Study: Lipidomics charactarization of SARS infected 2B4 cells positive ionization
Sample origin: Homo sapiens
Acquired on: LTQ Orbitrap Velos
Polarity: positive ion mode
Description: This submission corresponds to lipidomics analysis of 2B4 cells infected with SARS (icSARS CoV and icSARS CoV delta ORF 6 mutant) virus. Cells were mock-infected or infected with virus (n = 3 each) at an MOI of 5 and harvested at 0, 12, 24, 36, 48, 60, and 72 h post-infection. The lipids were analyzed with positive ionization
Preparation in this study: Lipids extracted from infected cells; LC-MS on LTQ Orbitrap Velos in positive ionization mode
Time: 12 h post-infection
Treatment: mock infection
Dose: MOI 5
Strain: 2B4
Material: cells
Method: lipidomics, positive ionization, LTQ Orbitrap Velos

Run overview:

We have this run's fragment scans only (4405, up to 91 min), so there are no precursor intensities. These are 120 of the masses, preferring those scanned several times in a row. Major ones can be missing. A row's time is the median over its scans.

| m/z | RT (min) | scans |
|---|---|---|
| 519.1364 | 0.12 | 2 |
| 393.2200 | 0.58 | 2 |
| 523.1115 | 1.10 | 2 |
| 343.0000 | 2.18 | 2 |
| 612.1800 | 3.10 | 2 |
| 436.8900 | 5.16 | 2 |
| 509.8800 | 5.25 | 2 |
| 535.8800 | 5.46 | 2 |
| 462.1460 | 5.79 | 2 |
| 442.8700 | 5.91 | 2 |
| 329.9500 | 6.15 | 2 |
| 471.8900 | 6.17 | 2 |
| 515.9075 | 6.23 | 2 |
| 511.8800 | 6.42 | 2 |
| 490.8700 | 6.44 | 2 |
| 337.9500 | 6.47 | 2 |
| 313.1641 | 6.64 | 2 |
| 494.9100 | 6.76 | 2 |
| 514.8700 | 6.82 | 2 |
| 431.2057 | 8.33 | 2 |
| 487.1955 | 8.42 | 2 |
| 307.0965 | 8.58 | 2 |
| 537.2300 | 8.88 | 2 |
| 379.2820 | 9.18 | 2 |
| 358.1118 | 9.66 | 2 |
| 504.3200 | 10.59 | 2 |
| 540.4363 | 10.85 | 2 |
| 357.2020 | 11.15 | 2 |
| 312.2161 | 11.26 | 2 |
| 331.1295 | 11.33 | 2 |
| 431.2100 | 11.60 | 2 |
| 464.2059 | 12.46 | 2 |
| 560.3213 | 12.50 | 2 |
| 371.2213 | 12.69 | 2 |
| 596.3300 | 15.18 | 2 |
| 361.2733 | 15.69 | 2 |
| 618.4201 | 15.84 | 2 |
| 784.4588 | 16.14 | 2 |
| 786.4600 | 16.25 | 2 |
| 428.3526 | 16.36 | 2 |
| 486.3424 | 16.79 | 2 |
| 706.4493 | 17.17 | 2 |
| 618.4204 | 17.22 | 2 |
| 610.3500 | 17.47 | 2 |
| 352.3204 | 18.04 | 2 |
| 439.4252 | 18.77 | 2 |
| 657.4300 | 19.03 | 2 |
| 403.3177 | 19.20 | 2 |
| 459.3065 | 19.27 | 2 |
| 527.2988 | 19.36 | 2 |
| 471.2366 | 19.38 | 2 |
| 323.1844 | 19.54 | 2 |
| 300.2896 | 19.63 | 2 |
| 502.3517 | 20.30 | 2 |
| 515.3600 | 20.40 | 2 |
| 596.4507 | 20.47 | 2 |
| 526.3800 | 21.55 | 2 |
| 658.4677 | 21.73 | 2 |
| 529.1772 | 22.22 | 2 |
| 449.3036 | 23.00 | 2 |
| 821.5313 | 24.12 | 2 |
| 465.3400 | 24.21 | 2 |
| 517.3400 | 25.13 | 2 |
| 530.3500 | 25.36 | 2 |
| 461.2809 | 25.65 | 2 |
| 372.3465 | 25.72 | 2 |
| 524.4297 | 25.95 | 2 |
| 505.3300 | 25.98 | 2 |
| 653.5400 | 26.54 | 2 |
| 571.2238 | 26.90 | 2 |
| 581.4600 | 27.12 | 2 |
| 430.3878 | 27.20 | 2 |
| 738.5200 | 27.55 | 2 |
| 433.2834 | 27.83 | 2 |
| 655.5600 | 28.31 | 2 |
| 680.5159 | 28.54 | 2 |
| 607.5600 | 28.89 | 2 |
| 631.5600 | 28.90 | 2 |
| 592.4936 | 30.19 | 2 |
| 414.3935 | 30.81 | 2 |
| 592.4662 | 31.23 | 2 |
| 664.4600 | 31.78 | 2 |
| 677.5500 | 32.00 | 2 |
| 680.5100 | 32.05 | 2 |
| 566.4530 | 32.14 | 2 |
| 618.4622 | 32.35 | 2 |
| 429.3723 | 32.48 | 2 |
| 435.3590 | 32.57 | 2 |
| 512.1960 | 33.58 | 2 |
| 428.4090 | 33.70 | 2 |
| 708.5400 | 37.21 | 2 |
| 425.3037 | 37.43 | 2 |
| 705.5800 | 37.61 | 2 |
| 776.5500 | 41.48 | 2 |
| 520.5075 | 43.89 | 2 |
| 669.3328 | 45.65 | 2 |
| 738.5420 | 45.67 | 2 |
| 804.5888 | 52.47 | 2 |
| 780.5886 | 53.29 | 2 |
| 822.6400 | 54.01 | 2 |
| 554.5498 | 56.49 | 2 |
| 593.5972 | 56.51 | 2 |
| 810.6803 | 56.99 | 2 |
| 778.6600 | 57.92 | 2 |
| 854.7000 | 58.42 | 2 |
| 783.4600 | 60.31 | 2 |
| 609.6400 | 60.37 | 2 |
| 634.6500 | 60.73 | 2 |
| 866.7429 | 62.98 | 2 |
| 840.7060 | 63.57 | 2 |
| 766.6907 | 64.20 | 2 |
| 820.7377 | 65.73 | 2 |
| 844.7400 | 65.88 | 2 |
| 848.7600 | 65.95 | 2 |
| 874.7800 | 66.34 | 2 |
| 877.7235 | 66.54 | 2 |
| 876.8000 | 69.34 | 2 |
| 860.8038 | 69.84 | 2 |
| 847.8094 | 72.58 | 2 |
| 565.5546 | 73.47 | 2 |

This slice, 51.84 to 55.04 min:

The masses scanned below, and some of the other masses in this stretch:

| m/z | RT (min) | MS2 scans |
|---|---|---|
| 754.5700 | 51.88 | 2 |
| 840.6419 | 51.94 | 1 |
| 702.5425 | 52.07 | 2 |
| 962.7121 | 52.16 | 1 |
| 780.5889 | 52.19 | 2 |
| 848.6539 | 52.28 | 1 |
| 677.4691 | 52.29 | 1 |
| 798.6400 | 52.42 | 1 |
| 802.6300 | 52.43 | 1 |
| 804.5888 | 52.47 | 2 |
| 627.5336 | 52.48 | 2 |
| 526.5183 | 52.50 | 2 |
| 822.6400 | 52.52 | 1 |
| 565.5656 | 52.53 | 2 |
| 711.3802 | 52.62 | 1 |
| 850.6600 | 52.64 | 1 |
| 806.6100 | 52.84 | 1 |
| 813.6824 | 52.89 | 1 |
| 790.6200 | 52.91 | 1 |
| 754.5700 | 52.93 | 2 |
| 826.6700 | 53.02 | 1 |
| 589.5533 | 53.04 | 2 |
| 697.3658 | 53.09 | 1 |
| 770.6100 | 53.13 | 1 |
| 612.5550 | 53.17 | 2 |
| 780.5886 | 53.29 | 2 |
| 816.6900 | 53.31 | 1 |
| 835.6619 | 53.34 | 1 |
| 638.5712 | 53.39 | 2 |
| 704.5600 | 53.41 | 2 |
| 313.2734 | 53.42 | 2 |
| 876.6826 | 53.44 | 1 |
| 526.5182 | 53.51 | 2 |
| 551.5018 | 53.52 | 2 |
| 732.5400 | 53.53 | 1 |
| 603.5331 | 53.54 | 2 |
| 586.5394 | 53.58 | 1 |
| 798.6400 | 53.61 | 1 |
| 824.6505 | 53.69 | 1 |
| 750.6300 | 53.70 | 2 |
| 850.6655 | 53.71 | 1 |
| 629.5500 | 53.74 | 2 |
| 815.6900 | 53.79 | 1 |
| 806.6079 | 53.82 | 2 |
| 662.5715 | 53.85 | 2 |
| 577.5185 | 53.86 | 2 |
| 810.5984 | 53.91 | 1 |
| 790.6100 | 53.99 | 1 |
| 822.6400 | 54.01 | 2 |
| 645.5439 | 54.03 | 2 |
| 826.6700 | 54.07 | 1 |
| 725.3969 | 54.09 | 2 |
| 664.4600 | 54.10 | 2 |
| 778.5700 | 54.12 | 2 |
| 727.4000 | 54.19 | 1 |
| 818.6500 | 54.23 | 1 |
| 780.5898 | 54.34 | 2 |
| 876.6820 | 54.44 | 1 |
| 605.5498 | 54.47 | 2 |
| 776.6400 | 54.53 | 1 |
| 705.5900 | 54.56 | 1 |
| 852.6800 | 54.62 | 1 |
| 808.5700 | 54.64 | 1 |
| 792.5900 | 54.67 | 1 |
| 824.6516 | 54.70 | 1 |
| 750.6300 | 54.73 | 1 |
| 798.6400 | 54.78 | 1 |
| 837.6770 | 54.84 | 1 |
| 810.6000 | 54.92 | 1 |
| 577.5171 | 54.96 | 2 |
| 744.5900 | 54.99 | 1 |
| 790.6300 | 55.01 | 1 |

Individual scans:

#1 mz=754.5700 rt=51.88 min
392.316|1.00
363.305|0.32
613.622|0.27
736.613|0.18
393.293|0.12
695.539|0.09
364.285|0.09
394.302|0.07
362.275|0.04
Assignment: Tentative composition C43H81NO7P+. Confidence 0.64.
Assigned peaks: 695.539 C41H76O6P+ | 392.316 C24H42NO3+ | 364.285 C22H38NO3+ | 363.305 C27H39+

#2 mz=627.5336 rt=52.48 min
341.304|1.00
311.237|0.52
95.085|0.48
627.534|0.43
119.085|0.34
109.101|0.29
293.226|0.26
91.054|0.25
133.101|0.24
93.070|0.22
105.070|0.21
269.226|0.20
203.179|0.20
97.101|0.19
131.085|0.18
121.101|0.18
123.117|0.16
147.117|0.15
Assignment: Ion C41H71O4+, likely [M+H-H2O]+ of C41H72O5; structure open. Confidence 0.95. Likely class: Glycerolipids.
Assigned peaks: 627.534 precursor | 341.304 C21H41O3+ | 311.237 C22H31O+ | 293.226 C22H29+ | 269.226 C20H29+ | 203.179 C15H23+ | 147.117 C11H15+ | 133.101 C10H13+ | 131.085 C10H11+ | 123.117 C9H15+ | 121.101 C9H13+ | 119.085 C9H11+ | 109.101 C8H13+ | 105.070 C8H9+ | 97.101 C7H13+ | 95.085 C7H11+ | 93.070 C7H9+ | 91.054 C7H7+

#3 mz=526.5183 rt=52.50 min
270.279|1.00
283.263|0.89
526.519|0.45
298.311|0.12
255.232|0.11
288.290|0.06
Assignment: Composition C33H68NO3+; not identified further. Confidence 0.98.
Assigned peaks: 526.519 precursor | 298.311 C19H40NO+ | 288.290 C17H38NO2+ | 283.263 C18H35O2+ | 270.279 C17H36NO+ | 255.232 C16H31O2+

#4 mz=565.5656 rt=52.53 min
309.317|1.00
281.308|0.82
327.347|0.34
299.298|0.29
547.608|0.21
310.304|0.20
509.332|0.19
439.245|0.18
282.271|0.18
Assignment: Composition C36H73N2O2+; not identified further. This scan alone may not settle the call.

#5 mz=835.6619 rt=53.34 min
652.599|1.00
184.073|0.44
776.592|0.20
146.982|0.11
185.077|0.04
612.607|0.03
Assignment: Ion C47H93N2NaO6P+, likely [M+Na]+ of C47H93N2O6P; structure open. Confidence 0.96. Likely class: Sphingolipids.
Assigned peaks: 776.592 C44H84NNaO6P+ | 146.982 C2H5NaO4P+

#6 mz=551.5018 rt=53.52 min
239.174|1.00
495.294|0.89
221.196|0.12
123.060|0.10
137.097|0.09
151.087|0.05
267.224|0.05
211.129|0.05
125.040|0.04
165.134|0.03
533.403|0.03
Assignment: Composition C35H67O4+; not identified further. This scan alone may not settle the call.

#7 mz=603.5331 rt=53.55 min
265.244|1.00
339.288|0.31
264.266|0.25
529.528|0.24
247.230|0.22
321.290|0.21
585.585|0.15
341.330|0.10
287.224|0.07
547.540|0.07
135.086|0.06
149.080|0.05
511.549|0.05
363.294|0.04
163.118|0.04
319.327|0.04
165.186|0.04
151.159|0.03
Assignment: Tentative composition C39H71O4+. Some main peaks are unassigned, so the spectrum may be mixed.

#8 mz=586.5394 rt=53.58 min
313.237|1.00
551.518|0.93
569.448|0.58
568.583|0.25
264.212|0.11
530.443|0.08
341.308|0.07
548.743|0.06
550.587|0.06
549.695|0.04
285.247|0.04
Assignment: Tentative composition C35H72NO5+.

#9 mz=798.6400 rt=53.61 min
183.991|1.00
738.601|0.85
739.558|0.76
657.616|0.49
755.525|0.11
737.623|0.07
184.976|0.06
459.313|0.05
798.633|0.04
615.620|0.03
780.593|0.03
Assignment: Tentative composition C46H89NO7P+. This scan alone may not settle the call.

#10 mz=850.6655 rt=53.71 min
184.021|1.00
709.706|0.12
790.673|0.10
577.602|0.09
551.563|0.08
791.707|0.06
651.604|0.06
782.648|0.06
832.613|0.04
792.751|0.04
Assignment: Tentative composition C50H93NO7P+. This scan alone may not settle the call. Some main peaks are unassigned, so the spectrum may be mixed.

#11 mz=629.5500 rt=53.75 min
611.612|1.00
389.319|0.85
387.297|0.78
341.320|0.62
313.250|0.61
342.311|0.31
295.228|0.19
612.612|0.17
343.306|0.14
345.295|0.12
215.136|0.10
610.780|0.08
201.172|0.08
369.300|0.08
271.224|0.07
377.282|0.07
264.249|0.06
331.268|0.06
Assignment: Composition C41H73O4+; not identified further. This scan alone may not settle the call. Some main peaks are unassigned, so the spectrum may be mixed.

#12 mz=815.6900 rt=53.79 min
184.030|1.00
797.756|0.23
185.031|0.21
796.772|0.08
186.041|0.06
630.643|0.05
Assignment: Tentative composition C51H92NO6+.

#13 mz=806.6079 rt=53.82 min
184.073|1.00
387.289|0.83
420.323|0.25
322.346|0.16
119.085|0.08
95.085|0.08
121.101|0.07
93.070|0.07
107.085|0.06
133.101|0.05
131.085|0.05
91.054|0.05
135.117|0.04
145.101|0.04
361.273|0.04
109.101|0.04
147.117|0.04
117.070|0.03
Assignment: Composition C47H85NO7P+; not identified further. Confidence 0.99.
Assigned peaks: 420.323 C22H47NO4P+ | 387.289 C25H39O3+ | 322.346 C22H44N+ | 184.073 C5H15NO4P+ | 145.101 C11H13+ | 135.117 C10H15+ | 133.101 C10H13+ | 131.085 C10H11+ | 121.101 C9H13+ | 119.085 C9H11+ | 107.085 C8H11+ | 95.085 C7H11+ | 93.070 C7H9+ | 91.054 C7H7+

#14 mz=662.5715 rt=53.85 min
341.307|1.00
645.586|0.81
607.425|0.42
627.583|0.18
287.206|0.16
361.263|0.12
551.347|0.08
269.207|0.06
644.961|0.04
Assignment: Tentative composition C41H76NO5+. Some main peaks are unassigned, so the spectrum may be mixed.

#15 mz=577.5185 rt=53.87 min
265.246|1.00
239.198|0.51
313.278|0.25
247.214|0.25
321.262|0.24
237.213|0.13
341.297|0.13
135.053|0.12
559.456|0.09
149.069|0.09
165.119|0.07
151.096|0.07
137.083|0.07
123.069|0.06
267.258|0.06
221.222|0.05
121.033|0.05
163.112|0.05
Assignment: Composition C37H69O4+; not identified further. This scan alone may not settle the call. Some main peaks are unassigned, so the spectrum may be mixed.

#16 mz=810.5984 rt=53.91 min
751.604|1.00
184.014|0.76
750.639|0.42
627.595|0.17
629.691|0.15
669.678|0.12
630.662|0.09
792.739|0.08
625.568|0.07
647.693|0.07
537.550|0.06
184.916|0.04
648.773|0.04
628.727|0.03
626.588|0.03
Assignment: Tentative composition C46H85NO8P+. This scan alone may not settle the call.

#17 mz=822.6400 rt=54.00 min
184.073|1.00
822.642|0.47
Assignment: ether phosphatidylcholine; PC O-40:5; C48H88NO7P; [M+H]+. Sum composition; the individual chains are not resolved.
Assigned peaks: 822.642 precursor | 184.073 C5H15NO4P+

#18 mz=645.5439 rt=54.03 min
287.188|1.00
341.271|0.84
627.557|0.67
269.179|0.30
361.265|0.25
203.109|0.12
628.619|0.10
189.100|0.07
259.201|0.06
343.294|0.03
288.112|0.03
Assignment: Composition C41H73O5+; not identified further. This scan alone may not settle the call.

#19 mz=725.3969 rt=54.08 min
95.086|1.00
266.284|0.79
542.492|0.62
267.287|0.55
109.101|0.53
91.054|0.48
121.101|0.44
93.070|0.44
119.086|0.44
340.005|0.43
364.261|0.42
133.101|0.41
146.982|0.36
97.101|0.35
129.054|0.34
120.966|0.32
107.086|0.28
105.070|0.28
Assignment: By mass alone: 133.101 C10H13+, 129.054 C6H9O3+, 121.101 C9H13+, 119.086 C9H11+, 109.101 C8H13+, 107.086 C8H11+, 105.070 C8H9+, 97.101 C7H13+, 95.086 C7H11+, 93.070 C7H9+, 91.054 C7H7+. No formula scored well. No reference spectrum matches.

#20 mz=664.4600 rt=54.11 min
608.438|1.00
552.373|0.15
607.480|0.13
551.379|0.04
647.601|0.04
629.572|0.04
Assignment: Formula candidates: C34H66NO11+ 0.15. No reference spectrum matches.

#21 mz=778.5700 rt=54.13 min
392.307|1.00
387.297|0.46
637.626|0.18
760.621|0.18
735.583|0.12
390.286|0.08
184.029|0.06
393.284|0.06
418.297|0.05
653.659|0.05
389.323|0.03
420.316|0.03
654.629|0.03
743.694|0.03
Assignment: Tentative composition C45H81NO7P+. This scan alone may not settle the call. Confidence 0.60.

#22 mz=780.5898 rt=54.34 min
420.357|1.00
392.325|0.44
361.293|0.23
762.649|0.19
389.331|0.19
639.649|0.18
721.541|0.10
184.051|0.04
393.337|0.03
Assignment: Composition C45H83NO7P+; not identified further. This scan alone may not settle the call.

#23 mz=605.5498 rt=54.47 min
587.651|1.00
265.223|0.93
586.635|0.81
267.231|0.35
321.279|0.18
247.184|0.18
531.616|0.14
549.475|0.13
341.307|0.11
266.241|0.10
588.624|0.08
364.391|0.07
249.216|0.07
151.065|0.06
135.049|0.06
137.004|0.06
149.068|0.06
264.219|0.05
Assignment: Composition C39H73O4+; not identified further. This scan alone may not settle the call. Some main peaks are unassigned, so the spectrum may be mixed.

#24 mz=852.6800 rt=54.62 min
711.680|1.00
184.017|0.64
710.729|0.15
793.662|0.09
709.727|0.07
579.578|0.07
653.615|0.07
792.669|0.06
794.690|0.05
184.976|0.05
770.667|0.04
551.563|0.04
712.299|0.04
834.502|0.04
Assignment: Tentative composition C50H95NO7P+. This scan alone may not settle the call. Confidence 0.65.

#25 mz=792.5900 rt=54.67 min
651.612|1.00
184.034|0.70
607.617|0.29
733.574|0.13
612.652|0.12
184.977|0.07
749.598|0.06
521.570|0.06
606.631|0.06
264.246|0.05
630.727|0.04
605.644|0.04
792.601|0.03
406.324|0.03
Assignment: Tentative composition C46H83NO7P+. This scan alone may not settle the call.

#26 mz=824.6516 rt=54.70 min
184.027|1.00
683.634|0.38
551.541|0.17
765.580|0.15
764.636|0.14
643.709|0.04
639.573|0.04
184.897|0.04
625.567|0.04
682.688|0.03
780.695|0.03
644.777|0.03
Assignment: Precursor loses C3H9N to 765.580, C2H8NO4P to 683.634. No formula scored well. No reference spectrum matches.

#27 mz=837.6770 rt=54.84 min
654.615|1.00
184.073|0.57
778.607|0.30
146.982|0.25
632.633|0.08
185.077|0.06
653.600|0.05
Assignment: Likely the lipid SM 42:1;O2 (C47H95N2O6P, [M+Na]+). Confidence 0.81.
Assigned peaks: 778.607 C44H86NNaO6P+ | 654.615 C42H81NNaO2+ | 146.982 C2H5NaO4P+

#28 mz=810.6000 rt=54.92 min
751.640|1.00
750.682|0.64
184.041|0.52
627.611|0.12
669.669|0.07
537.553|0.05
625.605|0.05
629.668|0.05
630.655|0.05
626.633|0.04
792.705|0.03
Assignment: Tentative composition C46H85NO8P+. This scan alone may not settle the call. Some main peaks are unassigned, so the spectrum may be mixed.

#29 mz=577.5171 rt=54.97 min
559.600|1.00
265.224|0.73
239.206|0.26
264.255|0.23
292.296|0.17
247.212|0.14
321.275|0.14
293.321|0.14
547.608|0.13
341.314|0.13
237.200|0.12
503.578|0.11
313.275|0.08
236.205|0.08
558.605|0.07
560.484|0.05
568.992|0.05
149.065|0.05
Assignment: Composition C37H69O4+; not identified further. This scan alone may not settle the call. Some main peaks are unassigned, so the spectrum may be mixed.

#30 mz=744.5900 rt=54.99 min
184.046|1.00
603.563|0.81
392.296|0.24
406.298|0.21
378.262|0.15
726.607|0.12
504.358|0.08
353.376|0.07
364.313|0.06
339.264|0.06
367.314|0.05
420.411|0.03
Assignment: Tentative composition C42H83NO7P+. This scan alone may not settle the call. Confidence 0.70.
Assigned peaks: 392.296 C27H38NO+ | 378.262 C22H36NO4+ | 339.264 C17H40O4P+

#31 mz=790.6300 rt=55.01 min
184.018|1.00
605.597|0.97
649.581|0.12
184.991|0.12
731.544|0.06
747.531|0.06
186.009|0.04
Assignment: Composition C44H89NO8P+; not identified further. Some main peaks are unassigned, so the spectrum may be mixed.

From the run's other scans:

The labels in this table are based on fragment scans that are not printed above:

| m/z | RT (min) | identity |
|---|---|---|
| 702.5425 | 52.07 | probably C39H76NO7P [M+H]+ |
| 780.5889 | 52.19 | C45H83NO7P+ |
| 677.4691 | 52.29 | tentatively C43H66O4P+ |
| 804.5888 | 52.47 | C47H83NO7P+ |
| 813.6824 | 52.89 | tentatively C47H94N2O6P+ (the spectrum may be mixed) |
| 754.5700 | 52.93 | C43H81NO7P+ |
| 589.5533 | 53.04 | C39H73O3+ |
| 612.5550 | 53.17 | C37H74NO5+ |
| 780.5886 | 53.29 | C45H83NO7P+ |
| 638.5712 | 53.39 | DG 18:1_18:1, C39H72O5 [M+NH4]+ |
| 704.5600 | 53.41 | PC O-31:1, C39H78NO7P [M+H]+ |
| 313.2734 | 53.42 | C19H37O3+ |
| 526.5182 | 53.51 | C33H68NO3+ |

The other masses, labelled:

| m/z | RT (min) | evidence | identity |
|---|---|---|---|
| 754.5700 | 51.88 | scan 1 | tentatively C43H81NO7P+ |
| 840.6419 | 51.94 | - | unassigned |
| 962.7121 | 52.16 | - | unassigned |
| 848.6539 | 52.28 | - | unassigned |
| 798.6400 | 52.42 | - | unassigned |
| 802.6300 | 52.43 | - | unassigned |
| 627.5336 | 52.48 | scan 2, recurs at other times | probably C41H72O5 [M+H-H2O]+ (perhaps background, or a peak's tail) |
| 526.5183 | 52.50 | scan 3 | C33H68NO3+ |
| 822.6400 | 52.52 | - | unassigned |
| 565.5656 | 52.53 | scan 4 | probably C36H73N2O2+ |
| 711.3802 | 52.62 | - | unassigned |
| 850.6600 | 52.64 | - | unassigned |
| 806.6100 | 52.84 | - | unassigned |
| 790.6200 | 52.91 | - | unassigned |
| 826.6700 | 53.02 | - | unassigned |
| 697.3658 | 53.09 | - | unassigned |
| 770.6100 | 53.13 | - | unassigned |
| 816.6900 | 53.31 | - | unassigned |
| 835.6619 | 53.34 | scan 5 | probably C47H93N2O6P [M+Na]+ |
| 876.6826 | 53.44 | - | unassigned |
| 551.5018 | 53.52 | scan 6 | probably C35H67O4+ |
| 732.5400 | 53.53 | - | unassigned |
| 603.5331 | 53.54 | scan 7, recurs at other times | tentatively C39H71O4+ (the spectrum may be mixed) (perhaps background, or a peak's tail) |
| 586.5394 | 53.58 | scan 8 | tentatively C35H72NO5+ |
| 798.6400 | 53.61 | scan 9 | tentatively C46H89NO7P+ |
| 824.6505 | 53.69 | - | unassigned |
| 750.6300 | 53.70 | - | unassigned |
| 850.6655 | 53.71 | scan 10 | tentatively C50H93NO7P+ (the spectrum may be mixed) |
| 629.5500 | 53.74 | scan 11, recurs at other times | probably C41H73O4+ (the spectrum may be mixed) (perhaps background, or a peak's tail) |
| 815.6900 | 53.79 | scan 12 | perhaps an isotope peak of C51H92NO6+ |
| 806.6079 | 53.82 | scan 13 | C47H85NO7P+ |
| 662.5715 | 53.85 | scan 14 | tentatively C41H76NO5+ (the spectrum may be mixed) |
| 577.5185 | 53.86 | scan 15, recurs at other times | probably C37H69O4+ (the spectrum may be mixed) (perhaps background, or a peak's tail) |
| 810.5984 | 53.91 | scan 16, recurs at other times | tentatively C46H85NO8P+ (perhaps background, or a peak's tail) |
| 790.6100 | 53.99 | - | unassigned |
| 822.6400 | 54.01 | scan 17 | PC O-40:5, C48H88NO7P [M+H]+ |
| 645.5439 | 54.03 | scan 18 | probably C41H73O5+ |
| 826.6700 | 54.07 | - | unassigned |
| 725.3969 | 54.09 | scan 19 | unassigned |
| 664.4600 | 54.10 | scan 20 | unassigned |
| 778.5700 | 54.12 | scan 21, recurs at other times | tentatively C45H81NO7P+ (perhaps background, or a peak's tail) |
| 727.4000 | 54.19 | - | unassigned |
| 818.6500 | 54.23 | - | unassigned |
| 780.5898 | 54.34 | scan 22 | probably C45H83NO7P+ |
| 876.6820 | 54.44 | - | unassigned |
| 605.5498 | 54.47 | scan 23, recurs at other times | probably C39H73O4+ (the spectrum may be mixed) (perhaps background, or a peak's tail) |
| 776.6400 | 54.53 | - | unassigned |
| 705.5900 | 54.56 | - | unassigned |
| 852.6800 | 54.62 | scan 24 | tentatively C50H95NO7P+ |
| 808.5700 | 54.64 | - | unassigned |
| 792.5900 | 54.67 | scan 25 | tentatively C46H83NO7P+ |
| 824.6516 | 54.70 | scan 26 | unassigned |
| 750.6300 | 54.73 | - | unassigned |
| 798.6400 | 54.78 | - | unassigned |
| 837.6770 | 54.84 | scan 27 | likely SM 42:1;O2, C47H95N2O6P [M+Na]+ |
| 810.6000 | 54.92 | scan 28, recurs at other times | tentatively C46H85NO8P+ (the spectrum may be mixed) (perhaps background, or a peak's tail) |
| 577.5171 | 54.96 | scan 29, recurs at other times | probably C37H69O4+ (the spectrum may be mixed) (perhaps background, or a peak's tail) |
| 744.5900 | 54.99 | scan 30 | tentatively C42H83NO7P+ |
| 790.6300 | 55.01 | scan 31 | probably C44H89NO8P+ (the spectrum may be mixed) |